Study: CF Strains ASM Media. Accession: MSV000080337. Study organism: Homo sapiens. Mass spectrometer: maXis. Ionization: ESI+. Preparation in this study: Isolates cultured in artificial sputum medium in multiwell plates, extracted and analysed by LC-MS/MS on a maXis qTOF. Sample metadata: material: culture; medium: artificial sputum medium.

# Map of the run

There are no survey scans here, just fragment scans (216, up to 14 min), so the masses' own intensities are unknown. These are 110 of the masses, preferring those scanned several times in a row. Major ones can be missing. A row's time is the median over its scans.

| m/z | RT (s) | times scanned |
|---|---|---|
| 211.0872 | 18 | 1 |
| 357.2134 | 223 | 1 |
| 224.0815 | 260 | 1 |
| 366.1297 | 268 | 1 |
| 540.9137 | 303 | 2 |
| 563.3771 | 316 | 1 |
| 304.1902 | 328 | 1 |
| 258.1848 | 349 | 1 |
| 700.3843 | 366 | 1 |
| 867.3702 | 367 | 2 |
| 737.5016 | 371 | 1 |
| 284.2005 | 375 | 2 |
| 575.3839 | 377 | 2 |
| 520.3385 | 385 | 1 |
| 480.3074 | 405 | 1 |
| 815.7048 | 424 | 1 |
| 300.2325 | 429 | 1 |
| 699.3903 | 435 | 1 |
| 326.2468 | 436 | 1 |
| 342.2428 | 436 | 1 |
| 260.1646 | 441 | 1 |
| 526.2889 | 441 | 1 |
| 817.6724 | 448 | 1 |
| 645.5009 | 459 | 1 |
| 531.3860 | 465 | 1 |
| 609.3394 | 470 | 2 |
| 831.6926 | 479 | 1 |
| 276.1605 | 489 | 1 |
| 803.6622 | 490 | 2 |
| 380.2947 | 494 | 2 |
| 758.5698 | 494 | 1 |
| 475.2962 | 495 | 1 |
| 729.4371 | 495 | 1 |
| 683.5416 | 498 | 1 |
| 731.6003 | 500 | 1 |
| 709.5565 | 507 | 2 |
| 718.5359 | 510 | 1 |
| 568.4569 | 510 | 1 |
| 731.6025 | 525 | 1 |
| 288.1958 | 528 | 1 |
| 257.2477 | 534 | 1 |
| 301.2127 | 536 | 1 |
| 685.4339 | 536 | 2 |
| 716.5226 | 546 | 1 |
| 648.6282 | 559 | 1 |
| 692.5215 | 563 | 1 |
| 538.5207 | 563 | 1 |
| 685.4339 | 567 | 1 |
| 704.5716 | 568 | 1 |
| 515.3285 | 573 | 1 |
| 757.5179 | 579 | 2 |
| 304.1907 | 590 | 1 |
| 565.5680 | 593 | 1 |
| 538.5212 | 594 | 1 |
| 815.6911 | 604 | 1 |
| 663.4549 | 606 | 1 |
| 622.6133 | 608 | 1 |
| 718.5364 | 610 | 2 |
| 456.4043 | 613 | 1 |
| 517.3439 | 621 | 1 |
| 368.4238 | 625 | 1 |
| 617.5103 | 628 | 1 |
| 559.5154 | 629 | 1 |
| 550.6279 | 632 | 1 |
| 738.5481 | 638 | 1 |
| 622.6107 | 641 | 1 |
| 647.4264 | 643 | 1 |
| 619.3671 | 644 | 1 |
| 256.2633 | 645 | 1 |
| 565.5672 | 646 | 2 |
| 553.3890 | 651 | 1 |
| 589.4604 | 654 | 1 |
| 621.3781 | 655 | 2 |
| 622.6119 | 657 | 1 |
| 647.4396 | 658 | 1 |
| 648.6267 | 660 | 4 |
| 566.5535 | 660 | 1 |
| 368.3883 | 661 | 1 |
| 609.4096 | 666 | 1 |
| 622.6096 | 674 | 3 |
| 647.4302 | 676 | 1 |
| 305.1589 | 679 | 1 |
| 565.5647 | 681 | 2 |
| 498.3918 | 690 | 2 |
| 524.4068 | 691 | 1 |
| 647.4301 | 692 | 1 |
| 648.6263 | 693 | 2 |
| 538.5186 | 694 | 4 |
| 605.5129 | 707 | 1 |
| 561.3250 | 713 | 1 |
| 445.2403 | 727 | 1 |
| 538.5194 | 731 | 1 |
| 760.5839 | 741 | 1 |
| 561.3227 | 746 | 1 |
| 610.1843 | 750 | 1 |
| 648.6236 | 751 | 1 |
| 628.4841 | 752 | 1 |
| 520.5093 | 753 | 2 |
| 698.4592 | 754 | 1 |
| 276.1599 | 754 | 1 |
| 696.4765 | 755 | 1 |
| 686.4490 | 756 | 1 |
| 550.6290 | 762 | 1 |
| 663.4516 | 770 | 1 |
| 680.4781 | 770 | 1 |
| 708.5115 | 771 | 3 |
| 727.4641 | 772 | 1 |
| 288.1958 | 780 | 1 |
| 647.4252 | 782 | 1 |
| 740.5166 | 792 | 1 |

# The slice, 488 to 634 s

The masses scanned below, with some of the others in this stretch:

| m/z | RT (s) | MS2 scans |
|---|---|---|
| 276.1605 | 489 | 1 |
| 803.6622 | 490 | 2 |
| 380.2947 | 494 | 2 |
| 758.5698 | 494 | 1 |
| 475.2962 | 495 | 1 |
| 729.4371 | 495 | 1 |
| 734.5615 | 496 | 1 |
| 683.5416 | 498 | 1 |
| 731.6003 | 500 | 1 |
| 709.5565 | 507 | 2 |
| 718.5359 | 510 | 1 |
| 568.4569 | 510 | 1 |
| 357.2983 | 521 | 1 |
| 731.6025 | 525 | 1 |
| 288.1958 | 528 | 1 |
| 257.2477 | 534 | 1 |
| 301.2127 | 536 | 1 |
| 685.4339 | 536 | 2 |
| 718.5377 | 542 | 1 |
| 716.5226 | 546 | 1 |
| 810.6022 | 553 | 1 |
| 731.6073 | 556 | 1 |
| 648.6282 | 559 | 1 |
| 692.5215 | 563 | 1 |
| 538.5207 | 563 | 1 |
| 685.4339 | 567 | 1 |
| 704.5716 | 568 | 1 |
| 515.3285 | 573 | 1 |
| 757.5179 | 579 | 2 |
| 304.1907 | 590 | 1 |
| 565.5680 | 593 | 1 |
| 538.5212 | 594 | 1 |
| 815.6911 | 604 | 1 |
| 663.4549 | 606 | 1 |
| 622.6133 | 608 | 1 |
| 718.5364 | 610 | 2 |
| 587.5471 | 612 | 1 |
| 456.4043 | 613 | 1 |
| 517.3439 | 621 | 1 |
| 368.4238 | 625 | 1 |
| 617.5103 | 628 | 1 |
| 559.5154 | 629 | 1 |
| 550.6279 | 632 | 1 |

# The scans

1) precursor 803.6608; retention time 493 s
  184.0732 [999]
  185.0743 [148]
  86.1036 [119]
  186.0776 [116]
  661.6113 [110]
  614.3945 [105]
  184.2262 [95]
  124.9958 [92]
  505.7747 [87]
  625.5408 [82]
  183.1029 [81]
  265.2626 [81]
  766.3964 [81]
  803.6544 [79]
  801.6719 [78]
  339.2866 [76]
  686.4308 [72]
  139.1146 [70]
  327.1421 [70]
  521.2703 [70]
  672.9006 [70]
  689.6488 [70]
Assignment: Ion formula probably C45H92N2O7P+.
Fragment ions:
- 183.1029 = C10H15O3+
- 184.0732 = C5H15NO4P+
- 186.0776 = C8H12NO4+
- 265.2626 = C17H33N2+
- 339.2866 = C21H39O3+
- 803.6544 = precursor

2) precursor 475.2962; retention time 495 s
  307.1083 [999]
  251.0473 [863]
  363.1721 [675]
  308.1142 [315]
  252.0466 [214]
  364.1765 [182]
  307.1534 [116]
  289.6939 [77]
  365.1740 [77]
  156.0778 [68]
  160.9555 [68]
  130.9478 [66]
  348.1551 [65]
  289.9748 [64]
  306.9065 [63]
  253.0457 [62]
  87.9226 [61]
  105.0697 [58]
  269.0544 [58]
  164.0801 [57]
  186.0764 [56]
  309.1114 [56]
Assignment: C28H44O4P+; most likely C28H43O4P as [M+H]+. No structure assigned. This scan alone may not settle the call. Confidence 0.75.
Chance of each structure for C28H43O4P [M+H]+:
- 24% CC(C)(C)CC(C)(C)c1ccc(OP(=O)(O)Oc2ccc(C(C)(C)CC(C)(C)C)cc2)cc1
- 22% bis(4-tert-butylphenyl) 2-ethylhexyl phosphate, CCCCC(CC)COP(=O)(Oc1ccc(C(C)(C)C)cc1)Oc1ccc(C(C)(C)C)cc1
- 3% 2-hexyldecyl diphenyl phosphate, CCCCCCCCC(CCCCCC)COP(=O)(Oc1ccccc1)Oc1ccccc1
- 51% not listed
Fragment ions:
- 105.0697 = C8H9+
- 307.1083 = C16H20O4P+
- 363.1721 = C20H28O4P+

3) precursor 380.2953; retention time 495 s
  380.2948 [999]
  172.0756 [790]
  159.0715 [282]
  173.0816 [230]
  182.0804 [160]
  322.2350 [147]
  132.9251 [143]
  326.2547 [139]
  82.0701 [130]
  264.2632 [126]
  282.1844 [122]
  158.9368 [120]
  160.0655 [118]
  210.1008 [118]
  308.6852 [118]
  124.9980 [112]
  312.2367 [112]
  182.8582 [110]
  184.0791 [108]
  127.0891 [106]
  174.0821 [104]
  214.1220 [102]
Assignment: Ion formula probably C26H38NO+. This scan alone may not settle the call. Some main peaks are unassigned, so the spectrum may be mixed.

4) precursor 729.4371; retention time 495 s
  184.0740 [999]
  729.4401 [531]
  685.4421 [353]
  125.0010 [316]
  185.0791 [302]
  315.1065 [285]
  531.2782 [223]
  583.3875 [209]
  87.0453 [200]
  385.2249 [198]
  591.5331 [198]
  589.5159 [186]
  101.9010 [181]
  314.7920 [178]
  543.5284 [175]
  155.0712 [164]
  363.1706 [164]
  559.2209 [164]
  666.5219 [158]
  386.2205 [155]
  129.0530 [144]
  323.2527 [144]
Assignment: Small ions: 87.0453 C4H7O2+.

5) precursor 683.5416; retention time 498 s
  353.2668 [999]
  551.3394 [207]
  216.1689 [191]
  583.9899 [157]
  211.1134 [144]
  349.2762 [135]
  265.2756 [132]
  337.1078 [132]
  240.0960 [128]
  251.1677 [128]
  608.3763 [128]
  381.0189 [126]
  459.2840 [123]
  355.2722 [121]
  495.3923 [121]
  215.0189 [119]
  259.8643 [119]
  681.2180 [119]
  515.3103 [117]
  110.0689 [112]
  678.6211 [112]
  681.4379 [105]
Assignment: Composition C38H76NaO8+; not identified further. This scan alone may not settle the call. Some main peaks are unassigned, so the spectrum may be mixed.

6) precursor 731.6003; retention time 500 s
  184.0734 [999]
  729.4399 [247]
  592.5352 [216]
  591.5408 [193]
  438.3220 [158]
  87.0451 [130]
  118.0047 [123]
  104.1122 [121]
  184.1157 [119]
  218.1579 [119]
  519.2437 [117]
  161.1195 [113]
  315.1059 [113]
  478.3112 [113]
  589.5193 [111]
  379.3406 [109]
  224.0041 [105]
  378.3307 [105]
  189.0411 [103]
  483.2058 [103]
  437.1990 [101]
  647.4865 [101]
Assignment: Ion formula probably C41H84N2O6P+. This scan alone may not settle the call. Confidence 0.90.
Fragment ions:
- 87.0451 = C4H7O2+
- 184.0734 = C5H15NO4P+

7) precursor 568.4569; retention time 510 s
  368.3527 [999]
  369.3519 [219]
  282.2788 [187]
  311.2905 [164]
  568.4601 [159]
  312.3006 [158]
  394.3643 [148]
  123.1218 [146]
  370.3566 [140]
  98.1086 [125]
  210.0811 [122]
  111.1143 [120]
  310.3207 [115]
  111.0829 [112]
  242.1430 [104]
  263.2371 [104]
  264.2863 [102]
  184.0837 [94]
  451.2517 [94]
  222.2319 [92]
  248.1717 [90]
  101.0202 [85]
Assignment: C33H62NO6+; most likely C33H61NO6 as [M+H]+. No structure assigned. This scan alone may not settle the call. Confidence 0.82.
Chance of each structure for C33H61NO6 [M+H]+:
- 18% CCCCCCCCCCCCCCCCCC(=O)OCCN1C(C)(C)CC(OC(=O)CCC(=O)O)CC1(C)C (in silico)
- 82% not listed
Fragment ions:
- 263.2371 = C18H31O+
- 282.2788 = C18H36NO+
- 368.3527 = C23H46NO2+
- 568.4601 = precursor

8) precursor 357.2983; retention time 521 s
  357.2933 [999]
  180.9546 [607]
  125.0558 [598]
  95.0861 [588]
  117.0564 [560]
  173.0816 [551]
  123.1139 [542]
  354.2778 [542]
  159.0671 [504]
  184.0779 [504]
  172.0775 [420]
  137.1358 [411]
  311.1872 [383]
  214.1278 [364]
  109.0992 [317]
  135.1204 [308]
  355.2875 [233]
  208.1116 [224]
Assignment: Ion formula probably C21H41O4+. This scan alone may not settle the call.

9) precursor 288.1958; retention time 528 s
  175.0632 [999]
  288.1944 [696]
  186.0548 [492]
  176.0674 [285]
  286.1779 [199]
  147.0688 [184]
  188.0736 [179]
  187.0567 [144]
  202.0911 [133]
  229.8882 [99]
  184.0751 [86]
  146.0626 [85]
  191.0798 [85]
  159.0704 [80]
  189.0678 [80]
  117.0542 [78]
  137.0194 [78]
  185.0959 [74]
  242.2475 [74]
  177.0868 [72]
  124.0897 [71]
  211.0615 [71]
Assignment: Composition C18H26NO2+; not identified further. This scan alone may not settle the call.

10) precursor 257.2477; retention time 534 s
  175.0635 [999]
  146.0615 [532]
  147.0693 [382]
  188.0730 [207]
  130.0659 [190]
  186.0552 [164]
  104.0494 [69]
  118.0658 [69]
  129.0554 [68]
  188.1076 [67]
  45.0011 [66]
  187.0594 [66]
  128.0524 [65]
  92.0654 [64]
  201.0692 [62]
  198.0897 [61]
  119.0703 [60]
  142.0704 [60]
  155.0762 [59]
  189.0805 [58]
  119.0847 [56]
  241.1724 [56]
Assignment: Ion formula probably C16H33O2+. Some main peaks are unassigned, so the spectrum may be mixed.

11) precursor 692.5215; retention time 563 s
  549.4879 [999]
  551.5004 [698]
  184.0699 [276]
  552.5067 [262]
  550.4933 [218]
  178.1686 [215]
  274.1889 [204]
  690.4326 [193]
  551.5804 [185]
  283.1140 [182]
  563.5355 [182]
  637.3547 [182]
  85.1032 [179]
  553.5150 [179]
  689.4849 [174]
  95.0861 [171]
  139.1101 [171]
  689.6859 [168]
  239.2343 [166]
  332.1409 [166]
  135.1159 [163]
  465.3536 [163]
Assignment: Ion formula probably C37H75NO8P+.

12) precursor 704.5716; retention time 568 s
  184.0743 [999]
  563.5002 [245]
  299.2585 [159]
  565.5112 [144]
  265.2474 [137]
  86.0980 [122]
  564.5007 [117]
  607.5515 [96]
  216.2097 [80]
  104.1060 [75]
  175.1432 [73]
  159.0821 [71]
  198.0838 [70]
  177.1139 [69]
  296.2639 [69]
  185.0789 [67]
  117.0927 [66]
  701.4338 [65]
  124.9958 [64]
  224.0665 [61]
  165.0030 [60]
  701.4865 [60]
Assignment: Ion formula probably C38H79N3O6P+. Confidence 0.57.
Fragment ions:
- 104.1060 = C5H14NO+
- 175.1432 = C8H19N2O2+
- 299.2585 = C18H35O3+
- 607.5515 = C34H76N2O4P+ loss of C4H3NO2

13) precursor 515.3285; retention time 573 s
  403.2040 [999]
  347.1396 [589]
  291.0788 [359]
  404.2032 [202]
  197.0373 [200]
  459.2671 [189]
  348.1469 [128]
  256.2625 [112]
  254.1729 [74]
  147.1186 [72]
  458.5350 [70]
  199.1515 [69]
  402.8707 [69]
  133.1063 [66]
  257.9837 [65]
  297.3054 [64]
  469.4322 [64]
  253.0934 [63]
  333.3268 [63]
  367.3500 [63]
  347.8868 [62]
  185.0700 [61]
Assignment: C31H48O4P+; most likely C31H47O4P as [M+H]+. No structure assigned. Confidence 0.83.
Chance of each structure for C31H47O4P [M+H]+:
- 6% CC(=O)CP(=O)(Oc1ccc(C(C)(C)C)cc1C(C)(C)C)Oc1ccc(C(C)(C)C)cc1C(C)(C)C (in silico)
- 6% CC(C)(C)c1cc2c(c(C(C)(C)C)c1)OP(=O)(O)Oc1c(cc(C(C)(C)C)cc1C(C)(C)C)CCC2
- 88% not listed
Fragment ions:
- 291.0788 = C15H16O4P+
- 347.1396 = C19H24O4P+
- 403.2040 = C23H32O4P+
- 459.2671 = C27H40O4P+ loss of C4H8

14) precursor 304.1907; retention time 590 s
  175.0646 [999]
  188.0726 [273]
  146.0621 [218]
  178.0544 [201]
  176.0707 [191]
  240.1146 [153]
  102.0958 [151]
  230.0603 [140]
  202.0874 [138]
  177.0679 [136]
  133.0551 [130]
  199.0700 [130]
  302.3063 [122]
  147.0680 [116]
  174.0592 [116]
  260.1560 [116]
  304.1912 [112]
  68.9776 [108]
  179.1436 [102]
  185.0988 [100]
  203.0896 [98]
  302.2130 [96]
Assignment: Composition C18H26NO3+; not identified further. Some main peaks are unassigned, so the spectrum may be mixed.

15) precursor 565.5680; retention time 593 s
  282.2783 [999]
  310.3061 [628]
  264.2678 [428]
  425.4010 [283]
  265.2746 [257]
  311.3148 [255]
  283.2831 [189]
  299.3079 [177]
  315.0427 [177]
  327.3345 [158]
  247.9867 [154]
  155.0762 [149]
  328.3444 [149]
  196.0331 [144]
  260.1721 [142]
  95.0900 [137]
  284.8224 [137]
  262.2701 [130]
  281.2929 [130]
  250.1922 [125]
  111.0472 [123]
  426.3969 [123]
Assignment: Ion formula probably C36H73N2O2+. Some main peaks are unassigned, so the spectrum may be mixed.

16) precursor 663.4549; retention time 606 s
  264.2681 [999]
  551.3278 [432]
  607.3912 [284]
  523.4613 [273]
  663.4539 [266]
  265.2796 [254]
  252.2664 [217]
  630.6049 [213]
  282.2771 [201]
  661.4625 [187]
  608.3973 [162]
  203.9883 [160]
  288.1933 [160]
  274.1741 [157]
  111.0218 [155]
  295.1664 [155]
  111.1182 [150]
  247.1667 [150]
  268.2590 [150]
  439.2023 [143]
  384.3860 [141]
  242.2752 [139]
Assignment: Composition C42H64O4P+; not identified further. This scan alone may not settle the call. Some main peaks are unassigned, so the spectrum may be mixed.

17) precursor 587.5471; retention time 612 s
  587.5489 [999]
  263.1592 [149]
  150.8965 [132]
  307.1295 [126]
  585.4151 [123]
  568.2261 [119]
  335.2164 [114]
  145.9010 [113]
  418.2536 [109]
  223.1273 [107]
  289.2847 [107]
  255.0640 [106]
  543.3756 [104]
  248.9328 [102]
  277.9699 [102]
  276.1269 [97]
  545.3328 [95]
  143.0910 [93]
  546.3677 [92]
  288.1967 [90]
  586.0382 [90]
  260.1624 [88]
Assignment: Ion formula probably C36H72N2NaO2+. Another ion of the same compound would help confirm this.

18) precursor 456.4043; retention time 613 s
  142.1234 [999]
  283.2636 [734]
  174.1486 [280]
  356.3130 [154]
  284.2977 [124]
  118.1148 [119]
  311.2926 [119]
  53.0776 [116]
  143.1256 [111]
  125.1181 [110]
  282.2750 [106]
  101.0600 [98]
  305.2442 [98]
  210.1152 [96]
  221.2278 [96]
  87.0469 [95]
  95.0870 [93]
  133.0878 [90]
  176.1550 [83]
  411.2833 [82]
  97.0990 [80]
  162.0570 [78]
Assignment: Ion formula probably C27H54NO4+. Confidence 0.81.
Fragment ions:
- 101.0600 = C5H9O2+
- 142.1234 = C8H16NO+
- 174.1486 = C9H20NO2+
- 221.2278 = C16H29+
- 283.2636 = C18H35O2+
- 311.2926 = C20H39O2+
- 356.3130 = C21H42NO3+

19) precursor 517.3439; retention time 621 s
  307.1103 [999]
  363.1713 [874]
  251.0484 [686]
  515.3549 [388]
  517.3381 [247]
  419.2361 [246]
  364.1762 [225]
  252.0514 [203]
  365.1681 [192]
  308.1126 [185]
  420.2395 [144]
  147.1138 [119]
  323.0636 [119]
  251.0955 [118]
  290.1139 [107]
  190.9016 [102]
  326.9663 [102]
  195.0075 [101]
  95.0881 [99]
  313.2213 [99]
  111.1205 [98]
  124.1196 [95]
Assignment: Composition C31H50O4P+; not identified further. This scan alone may not settle the call.

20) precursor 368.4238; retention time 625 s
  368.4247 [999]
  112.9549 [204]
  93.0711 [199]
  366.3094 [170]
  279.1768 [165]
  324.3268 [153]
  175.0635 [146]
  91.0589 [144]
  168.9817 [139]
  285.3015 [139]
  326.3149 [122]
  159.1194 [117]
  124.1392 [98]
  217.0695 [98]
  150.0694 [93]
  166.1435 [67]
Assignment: Ion formula probably C25H54N+. This scan alone may not settle the call. Some main peaks are unassigned, so the spectrum may be mixed.

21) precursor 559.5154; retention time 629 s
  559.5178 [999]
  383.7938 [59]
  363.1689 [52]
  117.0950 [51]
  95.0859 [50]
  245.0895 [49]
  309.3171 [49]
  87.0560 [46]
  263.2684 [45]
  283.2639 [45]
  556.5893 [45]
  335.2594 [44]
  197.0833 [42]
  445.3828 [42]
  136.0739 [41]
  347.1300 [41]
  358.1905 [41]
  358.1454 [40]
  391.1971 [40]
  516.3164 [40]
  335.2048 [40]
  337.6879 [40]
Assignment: Ion formula probably C34H68N2NaO2+. Another ion of the same compound would help confirm this.

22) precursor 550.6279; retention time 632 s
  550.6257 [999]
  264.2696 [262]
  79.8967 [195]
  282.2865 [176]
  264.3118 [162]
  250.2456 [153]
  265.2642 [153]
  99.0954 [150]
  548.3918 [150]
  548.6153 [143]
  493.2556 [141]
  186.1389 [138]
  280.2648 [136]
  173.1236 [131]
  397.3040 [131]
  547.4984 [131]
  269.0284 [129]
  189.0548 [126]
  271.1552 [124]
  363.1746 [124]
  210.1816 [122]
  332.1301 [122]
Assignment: Ion formula probably C38H80N+. Some main peaks are unassigned, so the spectrum may be mixed.

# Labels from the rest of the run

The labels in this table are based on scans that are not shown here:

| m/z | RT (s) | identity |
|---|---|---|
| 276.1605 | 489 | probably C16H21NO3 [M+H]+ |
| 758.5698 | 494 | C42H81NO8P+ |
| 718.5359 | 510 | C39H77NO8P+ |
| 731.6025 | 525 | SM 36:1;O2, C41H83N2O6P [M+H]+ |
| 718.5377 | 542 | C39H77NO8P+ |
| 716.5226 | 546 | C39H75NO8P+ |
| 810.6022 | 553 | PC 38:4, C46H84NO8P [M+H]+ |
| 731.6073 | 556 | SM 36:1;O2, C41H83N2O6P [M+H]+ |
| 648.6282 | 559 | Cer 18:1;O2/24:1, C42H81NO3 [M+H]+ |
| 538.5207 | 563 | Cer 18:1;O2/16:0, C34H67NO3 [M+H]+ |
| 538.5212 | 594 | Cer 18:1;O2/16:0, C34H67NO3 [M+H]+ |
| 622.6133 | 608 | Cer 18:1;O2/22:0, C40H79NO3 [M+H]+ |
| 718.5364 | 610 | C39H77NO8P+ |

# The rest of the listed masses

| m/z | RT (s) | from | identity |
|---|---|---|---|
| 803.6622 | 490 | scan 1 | tentatively C45H92N2O7P+ |
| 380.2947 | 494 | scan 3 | tentatively C26H38NO+ (the spectrum may be mixed) |
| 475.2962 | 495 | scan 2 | probably C28H43O4P [M+H]+ |
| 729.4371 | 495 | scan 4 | unassigned |
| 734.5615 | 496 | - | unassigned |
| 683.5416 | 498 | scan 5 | probably C38H76NaO8+ (the spectrum may be mixed) |
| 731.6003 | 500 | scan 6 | tentatively C41H84N2O6P+ |
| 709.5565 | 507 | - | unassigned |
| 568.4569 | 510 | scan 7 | probably C33H61NO6 [M+H]+ |
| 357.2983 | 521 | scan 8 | tentatively C21H41O4+ |
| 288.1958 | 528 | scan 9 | probably C18H26NO2+ |
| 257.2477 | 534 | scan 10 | tentatively C16H33O2+ (the spectrum may be mixed) |
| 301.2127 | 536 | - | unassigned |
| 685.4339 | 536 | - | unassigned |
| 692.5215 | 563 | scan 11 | tentatively C37H75NO8P+ |
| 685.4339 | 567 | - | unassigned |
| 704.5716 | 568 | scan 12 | tentatively C38H79N3O6P+ |
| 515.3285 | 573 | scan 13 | probably C31H47O4P [M+H]+ |
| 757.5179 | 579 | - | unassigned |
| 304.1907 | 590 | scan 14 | probably C18H26NO3+ (the spectrum may be mixed) |
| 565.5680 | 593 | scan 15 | tentatively C36H73N2O2+ (the spectrum may be mixed) |
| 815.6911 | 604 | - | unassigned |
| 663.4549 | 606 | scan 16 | probably C42H64O4P+ (the spectrum may be mixed) |
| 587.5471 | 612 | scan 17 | tentatively C36H72N2NaO2+ |
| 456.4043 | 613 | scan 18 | tentatively C27H54NO4+ |
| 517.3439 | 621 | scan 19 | probably C31H50O4P+ |
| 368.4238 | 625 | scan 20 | tentatively C25H54N+ (the spectrum may be mixed) |
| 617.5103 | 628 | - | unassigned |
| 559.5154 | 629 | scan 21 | tentatively C34H68N2NaO2+ |
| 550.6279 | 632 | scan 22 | tentatively C38H80N+ (the spectrum may be mixed) |